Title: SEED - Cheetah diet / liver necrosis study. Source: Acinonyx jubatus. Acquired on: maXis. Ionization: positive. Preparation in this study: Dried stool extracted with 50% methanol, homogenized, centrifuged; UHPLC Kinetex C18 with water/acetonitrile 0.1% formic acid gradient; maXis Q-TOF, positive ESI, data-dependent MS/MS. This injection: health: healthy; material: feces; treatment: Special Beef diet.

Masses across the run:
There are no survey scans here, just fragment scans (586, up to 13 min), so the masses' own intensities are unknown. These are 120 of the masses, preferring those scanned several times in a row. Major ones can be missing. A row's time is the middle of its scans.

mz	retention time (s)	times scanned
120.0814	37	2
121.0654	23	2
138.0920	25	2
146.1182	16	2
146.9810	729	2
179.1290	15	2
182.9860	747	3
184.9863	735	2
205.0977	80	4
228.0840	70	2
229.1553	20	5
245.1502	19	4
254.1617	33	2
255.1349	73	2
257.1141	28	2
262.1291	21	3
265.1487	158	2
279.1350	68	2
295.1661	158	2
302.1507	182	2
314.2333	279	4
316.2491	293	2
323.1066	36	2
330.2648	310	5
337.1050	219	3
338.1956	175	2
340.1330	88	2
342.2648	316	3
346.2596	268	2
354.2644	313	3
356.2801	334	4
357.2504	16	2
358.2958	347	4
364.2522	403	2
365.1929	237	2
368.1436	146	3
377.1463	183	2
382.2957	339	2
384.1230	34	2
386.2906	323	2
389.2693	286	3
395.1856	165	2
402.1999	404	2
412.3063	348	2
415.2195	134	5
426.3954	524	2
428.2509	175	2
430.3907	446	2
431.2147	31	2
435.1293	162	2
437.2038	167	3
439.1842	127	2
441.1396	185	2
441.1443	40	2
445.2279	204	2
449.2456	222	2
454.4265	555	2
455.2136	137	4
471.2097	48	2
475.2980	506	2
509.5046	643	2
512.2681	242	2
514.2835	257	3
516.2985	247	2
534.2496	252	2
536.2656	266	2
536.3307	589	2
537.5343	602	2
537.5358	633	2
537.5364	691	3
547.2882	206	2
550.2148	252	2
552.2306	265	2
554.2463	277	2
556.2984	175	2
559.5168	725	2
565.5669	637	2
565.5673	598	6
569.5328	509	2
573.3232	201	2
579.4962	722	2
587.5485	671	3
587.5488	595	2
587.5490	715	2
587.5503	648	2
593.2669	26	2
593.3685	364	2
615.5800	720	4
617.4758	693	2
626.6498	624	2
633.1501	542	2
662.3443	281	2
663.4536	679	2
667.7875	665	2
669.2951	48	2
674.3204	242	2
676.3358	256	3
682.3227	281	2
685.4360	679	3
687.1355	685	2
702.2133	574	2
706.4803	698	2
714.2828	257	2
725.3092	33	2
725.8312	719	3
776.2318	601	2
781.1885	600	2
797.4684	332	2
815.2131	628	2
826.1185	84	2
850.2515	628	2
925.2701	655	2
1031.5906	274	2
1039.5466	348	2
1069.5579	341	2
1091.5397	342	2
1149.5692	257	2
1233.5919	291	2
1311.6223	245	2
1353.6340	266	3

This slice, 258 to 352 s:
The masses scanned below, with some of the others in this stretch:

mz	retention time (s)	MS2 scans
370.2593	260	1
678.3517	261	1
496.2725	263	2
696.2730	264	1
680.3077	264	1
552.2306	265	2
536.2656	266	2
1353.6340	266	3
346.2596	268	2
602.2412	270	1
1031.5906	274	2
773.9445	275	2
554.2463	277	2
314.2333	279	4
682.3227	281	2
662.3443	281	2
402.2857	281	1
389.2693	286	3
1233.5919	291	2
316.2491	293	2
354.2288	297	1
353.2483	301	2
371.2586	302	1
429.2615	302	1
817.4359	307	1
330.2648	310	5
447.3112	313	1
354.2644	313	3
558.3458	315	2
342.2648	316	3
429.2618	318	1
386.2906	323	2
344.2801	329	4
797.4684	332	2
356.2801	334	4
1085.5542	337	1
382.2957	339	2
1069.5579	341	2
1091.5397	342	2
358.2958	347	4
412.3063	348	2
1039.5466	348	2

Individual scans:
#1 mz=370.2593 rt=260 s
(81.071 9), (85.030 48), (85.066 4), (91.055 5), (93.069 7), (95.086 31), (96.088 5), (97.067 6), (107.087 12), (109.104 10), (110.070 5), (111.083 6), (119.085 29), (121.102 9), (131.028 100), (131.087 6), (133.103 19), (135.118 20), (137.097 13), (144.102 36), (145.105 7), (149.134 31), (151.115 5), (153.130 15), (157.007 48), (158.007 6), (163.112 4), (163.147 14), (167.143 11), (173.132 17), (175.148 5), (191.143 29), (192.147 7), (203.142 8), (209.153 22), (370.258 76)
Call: Fragments are those of a acylcarnitine. Mass fits CAR 13:2;O, C20H35NO5, as [M+H]+.
Peak formulas, by exact mass:
85.030 C4H5O2+
91.055 C7H7+
95.086 C7H11+
119.085 C9H11+
121.102 C9H13+
137.097 C9H13O+
144.102 C7H14NO2+
149.134 C11H17+
163.112 C11H15O+
167.143 C11H19O+
175.148 C13H19+
191.143 C13H19O+
370.258 C20H36NO5+ precursor

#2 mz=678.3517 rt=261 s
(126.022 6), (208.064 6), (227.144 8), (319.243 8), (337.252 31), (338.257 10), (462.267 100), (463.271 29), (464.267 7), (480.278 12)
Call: Ion C32H56NO12S+, likely [M+H]+ of C32H55NO12S; structure open. Confidence 0.95. Class: Steroids and steroid derivatives.
Peak formulas, by exact mass:
126.022 C2H8NO3S+
208.064 C7H14NO4S+
227.144 C16H19O+
319.243 C24H31+
337.252 C24H33O+
Structure candidates for C32H55NO12S [M+H]+, most likely first:
CC(CCC(=O)NCCS(=O)(=O)O)C1CCC2C3C(O)CC4CC(OC5OC(CO)C(O)C(O)C5O)CCC4(C)C3CC(O)C12C: 0.43
not listed: 0.57

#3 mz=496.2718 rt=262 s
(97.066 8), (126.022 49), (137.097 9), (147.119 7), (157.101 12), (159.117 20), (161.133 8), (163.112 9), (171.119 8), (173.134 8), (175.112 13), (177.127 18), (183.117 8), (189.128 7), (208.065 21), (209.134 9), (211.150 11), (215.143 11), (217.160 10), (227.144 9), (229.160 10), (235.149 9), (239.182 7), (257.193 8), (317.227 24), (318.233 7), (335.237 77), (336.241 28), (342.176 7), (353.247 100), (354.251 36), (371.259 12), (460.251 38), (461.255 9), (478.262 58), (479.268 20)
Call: Composition C26H42NO6S+; not identified further. Confidence 1.00. Class: Steroids and steroid derivatives.
Peak formulas, by exact mass:
97.066 C6H9O+
126.022 C2H8NO3S+
137.097 C9H13O+
157.101 C12H13+
159.117 C12H15+
161.133 C12H17+
163.112 C11H15O+
173.134 C13H17+
175.112 C12H15O+
177.127 C12H17O+
183.117 C14H15+
189.128 C13H17O+
208.065 C7H14NO4S+
209.134 C16H17+
211.150 C16H19+
215.143 C15H19O+
217.160 C15H21O+
227.144 C16H19O+
229.160 C16H21O+
235.149 C18H19+
317.227 C24H29+
335.237 C24H31O+
342.176 C17H28NO4S+
353.247 C24H33O2+
371.259 C24H35O3+
460.251 C26H38NO4S+ (2 H2O lost)
478.262 C26H40NO5S+ (H2O lost)

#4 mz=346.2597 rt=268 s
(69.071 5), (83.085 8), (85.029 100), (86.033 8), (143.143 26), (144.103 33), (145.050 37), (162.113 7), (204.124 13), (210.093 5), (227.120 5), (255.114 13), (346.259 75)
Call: Fragments are those of a acylcarnitine. Mass fits CAR 11:0;O, C18H35NO5, as [M+H]+.
Peak formulas, by exact mass:
69.071 C5H9+
83.085 C6H11+
85.029 C4H5O2+
143.143 C9H19O+
144.103 C7H14NO2+
145.050 C6H9O4+
162.113 C7H16NO3+
204.124 C9H18NO4+
346.259 C18H36NO5+ precursor

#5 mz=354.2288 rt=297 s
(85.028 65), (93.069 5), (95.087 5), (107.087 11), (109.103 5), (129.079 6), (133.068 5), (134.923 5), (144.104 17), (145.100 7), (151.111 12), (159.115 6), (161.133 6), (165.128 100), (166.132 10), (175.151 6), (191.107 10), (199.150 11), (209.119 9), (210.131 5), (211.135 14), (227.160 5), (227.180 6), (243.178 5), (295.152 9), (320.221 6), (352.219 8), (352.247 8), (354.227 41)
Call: Candidate ion formulas, none certain: C19H32NO5+ 0.53. Assuming C19H32NO5+: fragment formulas: 227.180 C17H23+, 211.135 C12H19O3+, 191.107 C12H15O2+, 165.128 C11H17O+, 161.133 C12H17+, 107.087 C8H11+, 95.087 C7H11+, 85.028 C4H5O2+.

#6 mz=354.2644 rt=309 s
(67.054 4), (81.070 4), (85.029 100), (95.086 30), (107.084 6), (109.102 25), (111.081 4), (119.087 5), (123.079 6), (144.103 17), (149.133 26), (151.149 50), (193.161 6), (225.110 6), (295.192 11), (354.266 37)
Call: Fragments are those of a acylcarnitine. Mass fits CAR 13:2, C20H35NO4, as [M+H]+. The chain is known only by its carbons and double bonds.
Peak formulas, by exact mass:
67.054 C5H7+
81.070 C6H9+
85.029 C4H5O2+
95.086 C7H11+
109.102 C8H13+
111.081 C7H11O+
119.087 C9H11+
144.103 C7H14NO2+
149.133 C11H17+
151.149 C11H19+
295.192 C17H27O4+ (C3H9N lost)
354.266 C20H36NO4+ precursor

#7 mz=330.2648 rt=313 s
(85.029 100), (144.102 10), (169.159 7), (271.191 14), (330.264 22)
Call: [M+H]+ of CAR 11:0, C18H35NO4 (rule-based lipid annotation). The spectrum gives chain length, not branching or attachment site.
Peak formulas, by exact mass:
85.029 C4H5O2+
144.102 C7H14NO2+
169.159 C11H21O+
271.191 C15H27O4+ (C3H9N lost)
330.264 C18H36NO4+ precursor

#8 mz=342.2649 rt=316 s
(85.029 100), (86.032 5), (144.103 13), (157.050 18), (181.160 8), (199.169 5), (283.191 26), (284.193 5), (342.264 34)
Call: Fragments are those of a acylcarnitine. Mass fits CAR 12:1, C19H35NO4, as [M+H]+. Double-bond position and branching are not determined.
Peak formulas, by exact mass:
85.029 C4H5O2+
144.103 C7H14NO2+
157.050 C7H9O4+
181.160 C12H21O+
199.169 C12H23O2+
283.191 C16H27O4+ (C3H9N lost)
342.264 C19H36NO4+ precursor

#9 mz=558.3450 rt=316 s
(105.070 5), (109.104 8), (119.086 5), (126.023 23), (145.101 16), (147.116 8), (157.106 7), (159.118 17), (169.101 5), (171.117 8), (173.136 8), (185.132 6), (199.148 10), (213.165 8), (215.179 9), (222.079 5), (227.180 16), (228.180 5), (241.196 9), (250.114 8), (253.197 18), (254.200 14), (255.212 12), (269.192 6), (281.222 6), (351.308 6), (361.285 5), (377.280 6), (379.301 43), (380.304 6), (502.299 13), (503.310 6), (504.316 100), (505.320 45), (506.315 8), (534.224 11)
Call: Ion C29H52NO7S+, likely [M+H]+ of C29H51NO7S; structure open. Confidence 0.90. Class: Steroids and steroid derivatives.
Peak formulas, by exact mass:
105.070 C8H9+
119.086 C9H11+
126.023 C2H8NO3S+
145.101 C11H13+
157.106 C9H17S+
159.118 C12H15+
169.101 C13H13+
171.117 C13H15+
173.136 C10H21S+
185.132 C14H17+
199.148 C15H19+
213.165 C16H21+
215.179 C16H23+
227.180 C17H23+
228.180 C13H26NS+
241.196 C18H25+
253.197 C19H25+
255.212 C19H27+
269.192 C19H25O+
379.301 C27H39O+
504.316 C29H46NO4S+ (3 H2O lost)
506.315 C25H48NO7S+ (C4H4 lost)
Structure candidates for C29H51NO7S [M+H]+, most likely first:
CC(CCCC(C)C1CCC2C3C(O)CC4CC(O)CCC4(C)C3CC(O)C12C)C(=O)NCCS(=O)(=O)O: 0.44
not listed: 0.56

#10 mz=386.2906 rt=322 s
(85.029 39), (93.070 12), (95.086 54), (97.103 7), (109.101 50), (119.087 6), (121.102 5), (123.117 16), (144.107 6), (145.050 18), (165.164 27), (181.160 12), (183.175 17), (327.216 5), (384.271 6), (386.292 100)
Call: Composition C21H40NO5+; not identified further. Confidence 1.00.
Peak formulas, by exact mass:
85.029 C4H5O2+
93.070 C7H9+
95.086 C7H11+
109.101 C8H13+
119.087 C9H11+
121.102 C9H13+
123.117 C9H15+
145.050 C6H9O4+
165.164 C12H21+
181.160 C12H21O+
183.175 C12H23O+
327.216 C18H31O5+ (C3H9N lost)
386.292 C21H40NO5+ precursor

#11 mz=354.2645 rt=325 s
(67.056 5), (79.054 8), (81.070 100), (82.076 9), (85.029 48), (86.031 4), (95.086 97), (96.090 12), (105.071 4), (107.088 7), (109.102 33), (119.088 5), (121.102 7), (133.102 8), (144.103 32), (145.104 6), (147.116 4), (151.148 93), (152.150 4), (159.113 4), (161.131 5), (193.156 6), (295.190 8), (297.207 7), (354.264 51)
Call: [M+H]+ of CAR 13:2, C20H35NO4 (rule-based lipid annotation). Double-bond position and branching are not determined.
Peak formulas, by exact mass:
79.054 C6H7+
81.070 C6H9+
85.029 C4H5O2+
95.086 C7H11+
105.071 C8H9+
109.102 C8H13+
121.102 C9H13+
133.102 C10H13+
144.103 C7H14NO2+
151.148 C11H19+
295.190 C17H27O4+ (C3H9N lost)
297.207 C17H29O4+ (C3H7N lost)
354.264 C20H36NO4+ precursor

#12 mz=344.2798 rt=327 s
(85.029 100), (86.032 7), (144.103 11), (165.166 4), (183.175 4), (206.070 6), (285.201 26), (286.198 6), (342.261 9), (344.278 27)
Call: Composition C19H38NO4+; not identified further. Confidence 1.00. Class: Fatty Acyls.
Peak formulas, by exact mass:
85.029 C4H5O2+
144.103 C7H14NO2+
183.175 C12H23O+
344.278 C19H38NO4+ precursor

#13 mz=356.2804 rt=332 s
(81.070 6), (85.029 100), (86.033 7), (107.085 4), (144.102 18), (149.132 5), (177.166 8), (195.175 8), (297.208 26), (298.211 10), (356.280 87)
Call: Fragments are those of a acylcarnitine. Mass fits CAR 13:1, C20H37NO4, as [M+H]+. Double-bond position and branching are not determined.
Peak formulas, by exact mass:
81.070 C6H9+
85.029 C4H5O2+
107.085 C8H11+
144.102 C7H14NO2+
149.132 C11H17+
195.175 C13H23O+
297.208 C17H29O4+ (C3H9N lost)
356.280 C20H38NO4+ precursor

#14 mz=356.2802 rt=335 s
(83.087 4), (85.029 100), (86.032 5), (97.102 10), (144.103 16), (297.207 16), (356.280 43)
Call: Lipid: CAR 13:1 (C20H37NO4, [M+H]+). Double-bond position and branching are not determined.
Peak formulas, by exact mass:
83.087 C6H11+
85.029 C4H5O2+
97.102 C7H13+
144.103 C7H14NO2+
297.207 C17H29O4+ (C3H9N lost)
356.280 C20H38NO4+ precursor

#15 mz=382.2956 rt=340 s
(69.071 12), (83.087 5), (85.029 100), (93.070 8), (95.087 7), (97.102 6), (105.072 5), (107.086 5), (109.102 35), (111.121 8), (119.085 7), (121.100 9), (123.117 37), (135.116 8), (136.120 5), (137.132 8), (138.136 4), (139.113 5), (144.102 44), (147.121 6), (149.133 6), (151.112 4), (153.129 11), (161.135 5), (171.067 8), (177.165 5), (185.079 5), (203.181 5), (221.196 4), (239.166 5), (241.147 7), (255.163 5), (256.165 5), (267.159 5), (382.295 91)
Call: Composition C22H40NO4+; not identified further. Confidence 1.00.
Peak formulas, by exact mass:
69.071 C5H9+
83.087 C6H11+
85.029 C4H5O2+
93.070 C7H9+
95.087 C7H11+
97.102 C7H13+
107.086 C8H11+
109.102 C8H13+
119.085 C9H11+
123.117 C9H15+
139.113 C9H15O+
144.102 C7H14NO2+
149.133 C11H17+
151.112 C10H15O+
153.129 C10H17O+
171.067 C8H11O4+
177.165 C13H21+
203.181 C15H23+
267.159 C15H23O4+
382.295 C22H40NO4+ precursor

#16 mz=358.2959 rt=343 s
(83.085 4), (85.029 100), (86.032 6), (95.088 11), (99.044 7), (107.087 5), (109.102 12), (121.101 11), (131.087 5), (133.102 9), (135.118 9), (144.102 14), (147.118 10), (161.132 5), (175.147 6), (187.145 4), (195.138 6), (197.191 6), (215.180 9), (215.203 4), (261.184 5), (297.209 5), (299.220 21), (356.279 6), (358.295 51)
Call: Composition C20H40NO4+; not identified further. Confidence 0.96. Class: Fatty Acyls.
Peak formulas, by exact mass:
83.085 C6H11+
85.029 C4H5O2+
99.044 C5H7O2+
107.087 C8H11+
109.102 C8H13+
121.101 C9H13+
133.102 C10H13+
144.102 C7H14NO2+
147.118 C11H15+
195.138 C12H19O2+
197.191 C13H25O+
358.295 C20H40NO4+ precursor

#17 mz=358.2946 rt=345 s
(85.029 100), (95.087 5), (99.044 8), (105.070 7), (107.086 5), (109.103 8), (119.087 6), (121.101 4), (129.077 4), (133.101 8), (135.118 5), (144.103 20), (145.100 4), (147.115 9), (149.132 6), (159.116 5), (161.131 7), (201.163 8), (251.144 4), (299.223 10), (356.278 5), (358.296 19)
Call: CAR 13:0, C20H39NO4, [M+H]+; acylcarnitine by its class-specific fragments.
Peak formulas, by exact mass:
85.029 C4H5O2+
95.087 C7H11+
99.044 C5H7O2+
105.070 C8H9+
107.086 C8H11+
119.087 C9H11+
121.101 C9H13+
133.101 C10H13+
144.103 C7H14NO2+
159.116 C12H15+
299.223 C17H31O4+ (C3H9N lost)
358.296 C20H40NO4+ precursor

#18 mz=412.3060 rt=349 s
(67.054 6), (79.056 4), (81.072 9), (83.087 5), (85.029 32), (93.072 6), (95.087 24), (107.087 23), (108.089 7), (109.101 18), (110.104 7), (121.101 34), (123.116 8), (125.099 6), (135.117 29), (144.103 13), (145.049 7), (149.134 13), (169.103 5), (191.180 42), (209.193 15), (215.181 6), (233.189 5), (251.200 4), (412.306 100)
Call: acylcarnitine; CAR 16:2;O; C23H41NO5; [M+H]+.
Peak formulas, by exact mass:
67.054 C5H7+
83.087 C6H11+
85.029 C4H5O2+
95.087 C7H11+
107.087 C8H11+
109.101 C8H13+
121.101 C9H13+
135.117 C10H15+
144.103 C7H14NO2+
169.103 C13H13+
191.180 C14H23+
215.181 C16H23+
412.306 C23H42NO5+ precursor

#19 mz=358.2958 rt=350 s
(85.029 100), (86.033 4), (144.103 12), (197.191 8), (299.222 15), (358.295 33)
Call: Fragments are those of a acylcarnitine. Mass fits CAR 13:0, C20H39NO4, as [M+H]+. Branching and the place of the chain on the backbone are not determined.
Peak formulas, by exact mass:
85.029 C4H5O2+
144.103 C7H14NO2+
197.191 C13H25O+
299.222 C17H31O4+ (C3H9N lost)
358.295 C20H40NO4+ precursor

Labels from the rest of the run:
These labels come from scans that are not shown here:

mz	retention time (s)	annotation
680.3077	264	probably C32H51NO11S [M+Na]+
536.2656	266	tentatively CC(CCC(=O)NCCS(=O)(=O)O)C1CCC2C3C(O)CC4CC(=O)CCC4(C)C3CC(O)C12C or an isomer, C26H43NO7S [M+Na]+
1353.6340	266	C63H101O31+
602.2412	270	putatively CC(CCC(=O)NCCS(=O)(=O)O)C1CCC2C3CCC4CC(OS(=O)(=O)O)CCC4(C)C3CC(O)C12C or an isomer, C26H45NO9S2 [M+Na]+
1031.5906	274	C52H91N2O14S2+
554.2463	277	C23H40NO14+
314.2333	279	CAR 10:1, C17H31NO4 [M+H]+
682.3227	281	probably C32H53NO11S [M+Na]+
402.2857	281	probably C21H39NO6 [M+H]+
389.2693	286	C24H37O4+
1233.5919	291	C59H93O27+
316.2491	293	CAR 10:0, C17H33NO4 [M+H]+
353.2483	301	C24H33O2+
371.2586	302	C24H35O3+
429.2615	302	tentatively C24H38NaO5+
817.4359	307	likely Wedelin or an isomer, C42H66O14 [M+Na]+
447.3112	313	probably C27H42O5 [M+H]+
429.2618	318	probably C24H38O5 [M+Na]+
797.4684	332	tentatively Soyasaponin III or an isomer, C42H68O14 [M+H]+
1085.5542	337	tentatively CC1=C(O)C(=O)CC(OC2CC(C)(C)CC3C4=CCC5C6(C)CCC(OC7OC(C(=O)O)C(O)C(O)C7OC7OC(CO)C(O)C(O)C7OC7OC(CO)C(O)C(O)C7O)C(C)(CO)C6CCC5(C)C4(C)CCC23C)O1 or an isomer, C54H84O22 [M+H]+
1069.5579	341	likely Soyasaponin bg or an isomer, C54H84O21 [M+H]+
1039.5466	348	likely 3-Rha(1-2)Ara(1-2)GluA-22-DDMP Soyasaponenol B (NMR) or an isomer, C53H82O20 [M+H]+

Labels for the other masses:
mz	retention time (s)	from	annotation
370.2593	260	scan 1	CAR 13:2;O, C20H35NO5 [M+H]+
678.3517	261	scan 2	probably C32H55NO12S [M+H]+
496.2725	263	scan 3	C26H42NO6S+
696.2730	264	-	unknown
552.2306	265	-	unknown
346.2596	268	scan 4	CAR 11:0;O, C18H35NO5 [M+H]+
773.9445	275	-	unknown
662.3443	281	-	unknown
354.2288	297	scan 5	unknown
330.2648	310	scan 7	CAR 11:0, C18H35NO4 [M+H]+
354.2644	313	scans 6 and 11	CAR 13:2, C20H35NO4 [M+H]+
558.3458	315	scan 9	probably C29H51NO7S [M+H]+
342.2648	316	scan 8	CAR 12:1, C19H35NO4 [M+H]+
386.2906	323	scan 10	C21H40NO5+
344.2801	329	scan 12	C19H38NO4+
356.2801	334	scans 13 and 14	CAR 13:1, C20H37NO4 [M+H]+
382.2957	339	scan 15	C22H40NO4+
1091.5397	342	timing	probably [M+Na]+ of the molecule that gives 1069.5579 (likely Soyasaponin bg or an isomer)
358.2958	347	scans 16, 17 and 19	CAR 13:0, C20H39NO4 [M+H]+
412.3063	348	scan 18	CAR 16:2;O, C23H41NO5 [M+H]+

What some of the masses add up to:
- At 341 s, 2 masses probably come from one molecule, likely Soyasaponin bg or an isomer (C54H84O21): 1069.5579 [M+H]+ and 1091.5397 [M+Na]+.